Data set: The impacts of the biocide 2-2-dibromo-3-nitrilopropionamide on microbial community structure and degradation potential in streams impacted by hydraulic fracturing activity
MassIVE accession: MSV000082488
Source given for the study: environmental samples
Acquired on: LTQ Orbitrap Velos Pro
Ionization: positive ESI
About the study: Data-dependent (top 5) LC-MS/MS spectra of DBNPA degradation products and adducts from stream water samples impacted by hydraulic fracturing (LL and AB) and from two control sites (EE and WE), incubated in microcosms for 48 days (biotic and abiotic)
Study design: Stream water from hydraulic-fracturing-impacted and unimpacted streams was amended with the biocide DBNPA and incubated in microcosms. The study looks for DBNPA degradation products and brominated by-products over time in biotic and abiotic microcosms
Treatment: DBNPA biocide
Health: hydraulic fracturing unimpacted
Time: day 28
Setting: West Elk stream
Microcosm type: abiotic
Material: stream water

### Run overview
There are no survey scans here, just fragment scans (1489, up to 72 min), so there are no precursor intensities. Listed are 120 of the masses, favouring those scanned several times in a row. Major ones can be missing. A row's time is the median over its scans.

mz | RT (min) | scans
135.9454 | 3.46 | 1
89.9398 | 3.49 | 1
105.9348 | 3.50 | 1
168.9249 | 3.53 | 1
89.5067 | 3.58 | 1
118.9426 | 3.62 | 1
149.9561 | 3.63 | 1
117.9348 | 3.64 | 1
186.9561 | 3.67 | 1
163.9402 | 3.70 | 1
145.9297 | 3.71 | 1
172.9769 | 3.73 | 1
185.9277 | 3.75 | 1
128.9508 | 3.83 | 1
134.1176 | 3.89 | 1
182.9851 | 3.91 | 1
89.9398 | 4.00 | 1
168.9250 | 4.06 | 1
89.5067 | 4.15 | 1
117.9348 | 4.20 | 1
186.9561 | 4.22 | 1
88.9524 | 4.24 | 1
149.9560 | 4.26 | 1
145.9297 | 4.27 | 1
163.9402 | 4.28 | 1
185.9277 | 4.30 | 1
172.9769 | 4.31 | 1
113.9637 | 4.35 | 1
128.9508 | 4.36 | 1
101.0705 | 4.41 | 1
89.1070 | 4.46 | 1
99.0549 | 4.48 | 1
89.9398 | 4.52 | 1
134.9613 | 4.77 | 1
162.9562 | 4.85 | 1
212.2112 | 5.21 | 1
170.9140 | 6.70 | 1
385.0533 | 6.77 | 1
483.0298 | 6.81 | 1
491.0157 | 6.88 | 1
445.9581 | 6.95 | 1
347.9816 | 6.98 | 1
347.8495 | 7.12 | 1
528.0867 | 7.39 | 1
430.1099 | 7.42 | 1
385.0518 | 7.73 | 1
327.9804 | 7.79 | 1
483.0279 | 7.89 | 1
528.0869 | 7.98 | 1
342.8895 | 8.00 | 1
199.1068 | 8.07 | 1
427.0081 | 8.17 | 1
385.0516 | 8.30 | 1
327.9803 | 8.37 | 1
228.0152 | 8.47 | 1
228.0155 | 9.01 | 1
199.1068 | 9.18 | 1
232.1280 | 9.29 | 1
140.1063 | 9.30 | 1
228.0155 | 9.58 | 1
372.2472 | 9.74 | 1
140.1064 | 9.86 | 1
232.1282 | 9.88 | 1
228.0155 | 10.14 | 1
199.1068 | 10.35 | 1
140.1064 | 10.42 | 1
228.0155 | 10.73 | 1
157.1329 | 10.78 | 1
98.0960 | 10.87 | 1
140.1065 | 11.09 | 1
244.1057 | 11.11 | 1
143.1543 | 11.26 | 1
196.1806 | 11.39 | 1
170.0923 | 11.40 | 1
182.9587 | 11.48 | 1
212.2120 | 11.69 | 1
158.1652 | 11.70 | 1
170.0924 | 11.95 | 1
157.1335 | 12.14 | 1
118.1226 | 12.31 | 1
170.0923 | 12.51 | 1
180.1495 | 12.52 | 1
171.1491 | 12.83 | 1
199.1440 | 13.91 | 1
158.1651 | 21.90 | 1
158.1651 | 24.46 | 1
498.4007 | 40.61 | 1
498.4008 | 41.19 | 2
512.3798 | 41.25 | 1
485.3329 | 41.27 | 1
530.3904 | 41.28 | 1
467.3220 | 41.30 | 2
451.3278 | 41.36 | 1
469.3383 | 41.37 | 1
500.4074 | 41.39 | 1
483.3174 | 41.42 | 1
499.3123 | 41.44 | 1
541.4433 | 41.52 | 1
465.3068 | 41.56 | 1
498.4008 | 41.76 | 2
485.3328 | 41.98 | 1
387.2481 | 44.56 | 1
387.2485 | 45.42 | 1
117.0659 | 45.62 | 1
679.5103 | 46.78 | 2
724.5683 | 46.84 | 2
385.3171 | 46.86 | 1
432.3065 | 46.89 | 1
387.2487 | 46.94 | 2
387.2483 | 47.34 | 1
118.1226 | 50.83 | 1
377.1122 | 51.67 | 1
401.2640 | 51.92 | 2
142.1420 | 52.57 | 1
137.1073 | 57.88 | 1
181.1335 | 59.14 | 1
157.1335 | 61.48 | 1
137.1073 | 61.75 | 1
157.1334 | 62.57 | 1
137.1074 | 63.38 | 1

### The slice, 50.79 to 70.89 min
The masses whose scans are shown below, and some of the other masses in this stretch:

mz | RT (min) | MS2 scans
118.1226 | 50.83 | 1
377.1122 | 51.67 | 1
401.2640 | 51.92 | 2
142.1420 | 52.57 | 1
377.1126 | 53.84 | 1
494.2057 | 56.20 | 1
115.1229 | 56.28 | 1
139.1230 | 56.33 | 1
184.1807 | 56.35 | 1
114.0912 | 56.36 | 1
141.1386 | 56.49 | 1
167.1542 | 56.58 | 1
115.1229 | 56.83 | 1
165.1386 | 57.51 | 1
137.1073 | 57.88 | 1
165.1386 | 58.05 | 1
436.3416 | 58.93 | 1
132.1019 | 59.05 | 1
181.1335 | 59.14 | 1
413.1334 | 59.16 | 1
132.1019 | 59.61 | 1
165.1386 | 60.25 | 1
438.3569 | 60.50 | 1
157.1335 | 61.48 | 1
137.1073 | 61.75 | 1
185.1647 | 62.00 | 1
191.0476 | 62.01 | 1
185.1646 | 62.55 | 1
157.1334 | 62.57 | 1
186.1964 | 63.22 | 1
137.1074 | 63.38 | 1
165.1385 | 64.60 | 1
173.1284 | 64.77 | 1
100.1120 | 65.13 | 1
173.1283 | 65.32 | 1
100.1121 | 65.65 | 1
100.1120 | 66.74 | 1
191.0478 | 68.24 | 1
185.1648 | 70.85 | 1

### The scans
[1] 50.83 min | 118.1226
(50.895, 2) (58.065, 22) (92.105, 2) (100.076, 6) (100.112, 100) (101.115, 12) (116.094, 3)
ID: C6H16NO+; most likely C6H15NO as [M+H]+. No structure assigned. Confidence 0.99.

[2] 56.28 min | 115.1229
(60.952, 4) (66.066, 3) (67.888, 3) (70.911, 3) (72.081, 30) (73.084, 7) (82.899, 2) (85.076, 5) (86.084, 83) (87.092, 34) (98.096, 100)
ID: C6H15N2+; most likely C6H14N2 as [M+H]+. No structure assigned. Confidence 0.97.

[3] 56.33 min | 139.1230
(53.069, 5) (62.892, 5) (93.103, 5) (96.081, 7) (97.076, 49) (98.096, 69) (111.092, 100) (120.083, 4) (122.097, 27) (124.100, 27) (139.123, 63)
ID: Ion formula C8H15N2+; adduct and structure open. Confidence 1.00.

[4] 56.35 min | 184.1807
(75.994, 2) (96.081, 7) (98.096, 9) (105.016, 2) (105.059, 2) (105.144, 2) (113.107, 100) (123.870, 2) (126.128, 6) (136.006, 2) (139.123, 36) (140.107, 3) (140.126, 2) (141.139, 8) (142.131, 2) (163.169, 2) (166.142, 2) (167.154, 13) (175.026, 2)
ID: Ion formula C10H22N3+; adduct and structure open. Confidence 1.00.

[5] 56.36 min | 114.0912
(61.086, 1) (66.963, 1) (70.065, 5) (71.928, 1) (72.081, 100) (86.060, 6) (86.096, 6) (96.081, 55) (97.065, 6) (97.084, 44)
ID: C6H12NO+; most likely C6H11NO as [M+H]+. No structure assigned. Confidence 0.97.

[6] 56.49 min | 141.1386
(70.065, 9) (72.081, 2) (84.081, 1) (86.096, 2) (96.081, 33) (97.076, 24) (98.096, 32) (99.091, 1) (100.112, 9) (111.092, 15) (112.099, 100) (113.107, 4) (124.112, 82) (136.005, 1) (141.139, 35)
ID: Ion formula C8H17N2+; adduct and structure open. Confidence 1.00.

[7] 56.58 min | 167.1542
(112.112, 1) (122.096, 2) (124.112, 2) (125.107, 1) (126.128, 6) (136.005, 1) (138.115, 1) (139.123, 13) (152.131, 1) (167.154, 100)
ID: Ion formula C10H19N2+; adduct and structure open. Confidence 1.00.

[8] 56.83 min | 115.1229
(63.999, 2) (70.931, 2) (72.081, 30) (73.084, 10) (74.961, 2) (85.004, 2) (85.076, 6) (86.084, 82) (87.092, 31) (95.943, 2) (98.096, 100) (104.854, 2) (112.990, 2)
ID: C6H15N2+; most likely C6H14N2 as [M+H]+. No structure assigned. Confidence 0.97.

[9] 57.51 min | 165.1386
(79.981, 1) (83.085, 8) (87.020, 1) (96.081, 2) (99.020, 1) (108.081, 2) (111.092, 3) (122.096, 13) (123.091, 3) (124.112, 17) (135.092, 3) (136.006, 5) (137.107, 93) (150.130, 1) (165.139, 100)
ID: Ion formula probably C10H17N2+. Confidence 0.54.
Ranked candidates for C10H16N2 [M+H]+: decanedinitrile, N#CCCCCCCCCC#N 9%; C1=C(C2=NCCCC2)CCCN1 8%; none of these 83%

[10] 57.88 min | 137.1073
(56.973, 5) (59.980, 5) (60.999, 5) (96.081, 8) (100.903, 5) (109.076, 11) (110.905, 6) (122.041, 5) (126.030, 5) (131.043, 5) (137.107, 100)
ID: Ion formula C8H13N2+; adduct and structure open.

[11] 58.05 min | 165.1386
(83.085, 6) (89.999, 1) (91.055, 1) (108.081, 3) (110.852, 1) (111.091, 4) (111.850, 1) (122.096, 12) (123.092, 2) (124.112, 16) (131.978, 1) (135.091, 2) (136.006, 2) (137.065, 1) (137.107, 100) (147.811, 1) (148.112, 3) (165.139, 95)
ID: C10H17N2+; most likely C10H16N2 as [M+H]+. No structure assigned. Confidence 0.90.

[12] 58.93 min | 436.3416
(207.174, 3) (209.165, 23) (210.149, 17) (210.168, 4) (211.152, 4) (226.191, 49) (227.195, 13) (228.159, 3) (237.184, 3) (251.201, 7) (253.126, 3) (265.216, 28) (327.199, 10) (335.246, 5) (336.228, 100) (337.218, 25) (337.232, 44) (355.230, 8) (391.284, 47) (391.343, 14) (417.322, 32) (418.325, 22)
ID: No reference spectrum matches. Candidate ion formulas, none certain: C26H46NO4+, score 0.47. Precursor loses C2H7N to 391.284.

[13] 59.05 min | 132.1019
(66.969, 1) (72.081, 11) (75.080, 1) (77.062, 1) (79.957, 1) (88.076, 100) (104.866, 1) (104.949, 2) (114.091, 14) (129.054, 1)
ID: C6H14NO2+; most likely C6H13NO2 as [M+H]+. No structure assigned. Confidence 0.96.

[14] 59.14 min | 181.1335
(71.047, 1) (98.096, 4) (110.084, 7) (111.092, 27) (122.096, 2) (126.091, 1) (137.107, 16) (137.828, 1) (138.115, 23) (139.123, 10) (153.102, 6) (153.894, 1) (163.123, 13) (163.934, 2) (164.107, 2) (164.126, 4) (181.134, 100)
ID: C10H17N2O+; most likely C10H16N2O as [M+H]+. No structure assigned. Confidence 0.89.

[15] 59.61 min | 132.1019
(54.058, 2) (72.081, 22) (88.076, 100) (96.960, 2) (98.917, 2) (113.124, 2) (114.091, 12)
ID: C6H14NO2+; most likely C6H13NO2 as [M+H]+. No structure assigned. Confidence 0.96.

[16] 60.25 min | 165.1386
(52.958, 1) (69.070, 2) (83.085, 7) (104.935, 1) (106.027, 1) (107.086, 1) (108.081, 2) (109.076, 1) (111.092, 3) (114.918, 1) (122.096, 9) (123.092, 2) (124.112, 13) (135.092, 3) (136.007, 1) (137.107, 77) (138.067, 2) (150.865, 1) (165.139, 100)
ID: Ion formula probably C10H17N2+. Confidence 0.54.
Ranked candidates for C10H16N2 [M+H]+: decanedinitrile, N#CCCCCCCCCC#N 9%; C1=C(C2=NCCCC2)CCCN1 8%; none of these 83%

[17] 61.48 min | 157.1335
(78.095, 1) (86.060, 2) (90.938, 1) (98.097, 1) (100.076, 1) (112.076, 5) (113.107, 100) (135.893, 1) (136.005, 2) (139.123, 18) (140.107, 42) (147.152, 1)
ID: C8H17N2O+; most likely C8H16N2O as [M+H]+. No structure assigned. Confidence 0.78.
Ranked candidates for C8H16N2O [M+H]+: 1-(3-aminopropyl)piperidin-2-one, NCCCN1CCCCC1=O 5%; N-(3-aminopropyl)-2-methylbut-2-enamide, CC=C(C)C(=O)NCCCN 4%; N-(3-aminopropyl)cyclobutanecarboxamide, NCCCNC(=O)C1CCC1 3%; none of these 88%

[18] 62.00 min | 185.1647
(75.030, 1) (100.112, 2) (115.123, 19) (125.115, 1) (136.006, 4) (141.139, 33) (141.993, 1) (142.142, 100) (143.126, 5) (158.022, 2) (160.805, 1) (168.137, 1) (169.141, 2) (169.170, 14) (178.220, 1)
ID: Ion formula C10H21N2O+; adduct and structure open. Much of the strong signal is not assigned to this ion.

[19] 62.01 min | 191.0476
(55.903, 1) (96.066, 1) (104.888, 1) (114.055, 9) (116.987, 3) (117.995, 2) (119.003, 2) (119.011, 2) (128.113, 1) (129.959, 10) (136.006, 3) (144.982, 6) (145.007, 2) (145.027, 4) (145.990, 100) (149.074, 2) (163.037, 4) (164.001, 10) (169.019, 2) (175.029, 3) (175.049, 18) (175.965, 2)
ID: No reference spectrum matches. Candidate ion formulas, none certain: C6H11N2O3S+, score 0.15. Precursor loses C2H7N to 145.990. Small ions: 114.055 C5H8NO2+.

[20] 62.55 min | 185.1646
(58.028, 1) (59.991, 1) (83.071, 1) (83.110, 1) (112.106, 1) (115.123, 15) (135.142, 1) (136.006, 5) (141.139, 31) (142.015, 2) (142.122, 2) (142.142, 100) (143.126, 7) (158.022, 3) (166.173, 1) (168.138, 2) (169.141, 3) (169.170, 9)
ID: Ion formula C10H21N2O+; adduct and structure open. Much of the strong signal is not assigned to this ion.

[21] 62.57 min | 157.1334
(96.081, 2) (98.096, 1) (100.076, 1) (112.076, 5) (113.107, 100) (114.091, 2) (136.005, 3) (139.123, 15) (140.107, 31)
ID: C8H17N2O+; most likely C8H16N2O as [M+H]+. No structure assigned. Confidence 0.85.

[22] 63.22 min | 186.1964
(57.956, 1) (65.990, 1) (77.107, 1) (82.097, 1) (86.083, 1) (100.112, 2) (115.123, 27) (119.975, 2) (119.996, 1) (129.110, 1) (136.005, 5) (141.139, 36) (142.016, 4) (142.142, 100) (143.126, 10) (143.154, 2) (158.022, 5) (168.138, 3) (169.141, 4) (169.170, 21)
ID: C10H24N3+; most likely C10H23N3 as [M+H]+. No structure assigned. Much of the strong signal is not assigned to this ion.

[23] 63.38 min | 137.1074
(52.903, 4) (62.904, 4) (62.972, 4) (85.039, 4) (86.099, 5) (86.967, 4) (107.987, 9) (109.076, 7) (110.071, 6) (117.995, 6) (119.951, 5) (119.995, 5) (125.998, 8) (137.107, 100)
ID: Ion formula probably C8H13N2+.

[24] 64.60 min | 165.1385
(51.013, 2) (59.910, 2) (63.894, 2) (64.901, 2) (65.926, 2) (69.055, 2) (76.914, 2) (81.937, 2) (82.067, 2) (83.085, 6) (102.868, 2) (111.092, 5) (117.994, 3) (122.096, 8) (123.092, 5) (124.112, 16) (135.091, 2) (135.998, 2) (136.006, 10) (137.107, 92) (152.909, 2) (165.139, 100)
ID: Ion formula probably C10H17N2+. Confidence 0.54.
Ranked candidates for C10H16N2 [M+H]+: decanedinitrile, N#CCCCCCCCCC#N 9%; C1=C(C2=NCCCC2)CCCN1 8%; none of these 83%

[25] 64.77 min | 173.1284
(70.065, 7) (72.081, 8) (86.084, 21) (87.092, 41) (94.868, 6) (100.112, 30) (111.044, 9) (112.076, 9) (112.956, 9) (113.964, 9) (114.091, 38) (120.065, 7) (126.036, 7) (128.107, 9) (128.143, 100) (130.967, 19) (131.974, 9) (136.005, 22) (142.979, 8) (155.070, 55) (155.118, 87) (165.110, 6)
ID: C8H17N2O2+; most likely C8H16N2O2 as [M+H]+. No structure assigned. Confidence 0.76.

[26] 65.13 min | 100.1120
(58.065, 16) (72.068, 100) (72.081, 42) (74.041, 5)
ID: C6H14N+; most likely C6H13N as [M+H]+. No structure assigned. Much of the strong signal is not assigned to this ion.

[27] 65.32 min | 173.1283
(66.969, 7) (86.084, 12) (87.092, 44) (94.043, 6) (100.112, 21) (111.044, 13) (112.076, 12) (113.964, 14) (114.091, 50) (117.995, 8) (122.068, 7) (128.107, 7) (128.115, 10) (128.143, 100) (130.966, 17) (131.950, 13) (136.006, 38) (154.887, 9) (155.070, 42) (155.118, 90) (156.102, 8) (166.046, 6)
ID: C8H17N2O2+; most likely C8H16N2O2 as [M+H]+. No structure assigned. Much of the strong signal is not assigned to this ion.

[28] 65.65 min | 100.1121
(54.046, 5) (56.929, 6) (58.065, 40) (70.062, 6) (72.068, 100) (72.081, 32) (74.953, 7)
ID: C6H14N+; most likely C6H13N as [M+H]+. No structure assigned. Much of the strong signal is not assigned to this ion.

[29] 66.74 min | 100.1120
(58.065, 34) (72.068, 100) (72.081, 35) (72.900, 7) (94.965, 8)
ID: C6H14N+; most likely C6H13N as [M+H]+. No structure assigned. Much of the strong signal is not assigned to this ion.

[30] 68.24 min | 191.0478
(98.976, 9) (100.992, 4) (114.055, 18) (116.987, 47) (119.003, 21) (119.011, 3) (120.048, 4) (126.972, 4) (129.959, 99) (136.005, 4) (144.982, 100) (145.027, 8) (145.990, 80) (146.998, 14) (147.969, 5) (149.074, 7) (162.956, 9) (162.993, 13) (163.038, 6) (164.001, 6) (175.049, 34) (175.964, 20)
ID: Reads as metal adduct ion. Confidence 0.59.

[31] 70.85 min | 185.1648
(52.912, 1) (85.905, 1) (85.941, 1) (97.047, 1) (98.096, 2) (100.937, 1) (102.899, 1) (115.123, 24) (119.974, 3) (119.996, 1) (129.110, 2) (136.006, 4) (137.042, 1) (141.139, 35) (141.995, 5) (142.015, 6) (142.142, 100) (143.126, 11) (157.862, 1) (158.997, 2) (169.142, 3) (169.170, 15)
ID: Ion formula C10H21N2O+; adduct and structure open. Much of the strong signal is not assigned to this ion.

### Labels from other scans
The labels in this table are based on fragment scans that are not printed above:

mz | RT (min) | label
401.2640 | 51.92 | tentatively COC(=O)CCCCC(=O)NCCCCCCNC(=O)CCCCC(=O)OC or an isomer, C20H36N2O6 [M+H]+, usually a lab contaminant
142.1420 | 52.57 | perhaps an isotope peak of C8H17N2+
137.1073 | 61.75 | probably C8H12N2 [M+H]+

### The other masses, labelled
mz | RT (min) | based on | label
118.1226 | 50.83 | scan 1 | probably C6H15NO [M+H]+
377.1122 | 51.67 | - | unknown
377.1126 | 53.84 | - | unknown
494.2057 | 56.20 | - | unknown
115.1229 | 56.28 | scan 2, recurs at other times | probably C6H14N2 [M+H]+ (perhaps background, or a peak's tail)
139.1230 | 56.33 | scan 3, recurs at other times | C8H15N2+ (perhaps background, or a peak's tail)
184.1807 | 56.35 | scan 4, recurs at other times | C10H22N3+ (perhaps background, or a peak's tail)
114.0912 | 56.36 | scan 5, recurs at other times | probably C6H11NO [M+H]+ (perhaps background, or a peak's tail)
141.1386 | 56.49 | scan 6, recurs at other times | C8H17N2+ (perhaps background, or a peak's tail)
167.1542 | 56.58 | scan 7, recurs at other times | C10H19N2+ (perhaps background, or a peak's tail)
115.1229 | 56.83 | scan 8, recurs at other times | probably C6H14N2 [M+H]+ (perhaps background, or a peak's tail)
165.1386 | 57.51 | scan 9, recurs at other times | tentatively C10H17N2+ (perhaps background, or a peak's tail)
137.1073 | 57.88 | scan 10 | probably C8H13N2+
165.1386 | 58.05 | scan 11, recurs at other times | probably C10H16N2 [M+H]+ (perhaps background, or a peak's tail)
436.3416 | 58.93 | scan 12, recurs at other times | unknown (perhaps background, or a peak's tail)
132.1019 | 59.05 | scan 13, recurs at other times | probably C6H13NO2 [M+H]+ (perhaps background, or a peak's tail)
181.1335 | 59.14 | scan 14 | probably C10H16N2O [M+H]+
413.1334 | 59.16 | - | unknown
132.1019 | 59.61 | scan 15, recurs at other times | probably C6H13NO2 [M+H]+ (perhaps background, or a peak's tail)
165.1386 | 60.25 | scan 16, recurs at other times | tentatively C10H17N2+ (perhaps background, or a peak's tail)
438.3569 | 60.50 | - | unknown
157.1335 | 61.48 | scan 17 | probably C8H16N2O [M+H]+
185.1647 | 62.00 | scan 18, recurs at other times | probably C10H21N2O+ (the spectrum may be mixed) (perhaps background, or a peak's tail)
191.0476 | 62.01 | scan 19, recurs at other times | unknown (perhaps background, or a peak's tail)
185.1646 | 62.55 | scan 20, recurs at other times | probably C10H21N2O+ (the spectrum may be mixed) (perhaps background, or a peak's tail)
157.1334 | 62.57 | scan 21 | probably C8H16N2O [M+H]+
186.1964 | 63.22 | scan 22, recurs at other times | probably C10H23N3 [M+H]+ (the spectrum may be mixed) (perhaps background, or a peak's tail)
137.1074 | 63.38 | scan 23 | tentatively C8H13N2+
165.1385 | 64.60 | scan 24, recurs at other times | tentatively C10H17N2+ (perhaps background, or a peak's tail)
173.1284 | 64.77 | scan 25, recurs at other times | probably C8H16N2O2 [M+H]+ (perhaps background, or a peak's tail)
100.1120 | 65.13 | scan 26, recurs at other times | probably C6H13N [M+H]+ (the spectrum may be mixed) (perhaps background, or a peak's tail)
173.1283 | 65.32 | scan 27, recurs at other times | probably C8H16N2O2 [M+H]+ (the spectrum may be mixed) (perhaps background, or a peak's tail)
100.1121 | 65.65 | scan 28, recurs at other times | probably C6H13N [M+H]+ (the spectrum may be mixed) (perhaps background, or a peak's tail)
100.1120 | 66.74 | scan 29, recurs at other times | probably C6H13N [M+H]+ (the spectrum may be mixed) (perhaps background, or a peak's tail)
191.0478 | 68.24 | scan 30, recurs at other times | probably a metal adduct ion (perhaps background, or a peak's tail)
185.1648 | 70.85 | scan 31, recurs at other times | probably C10H21N2O+ (the spectrum may be mixed) (perhaps background, or a peak's tail)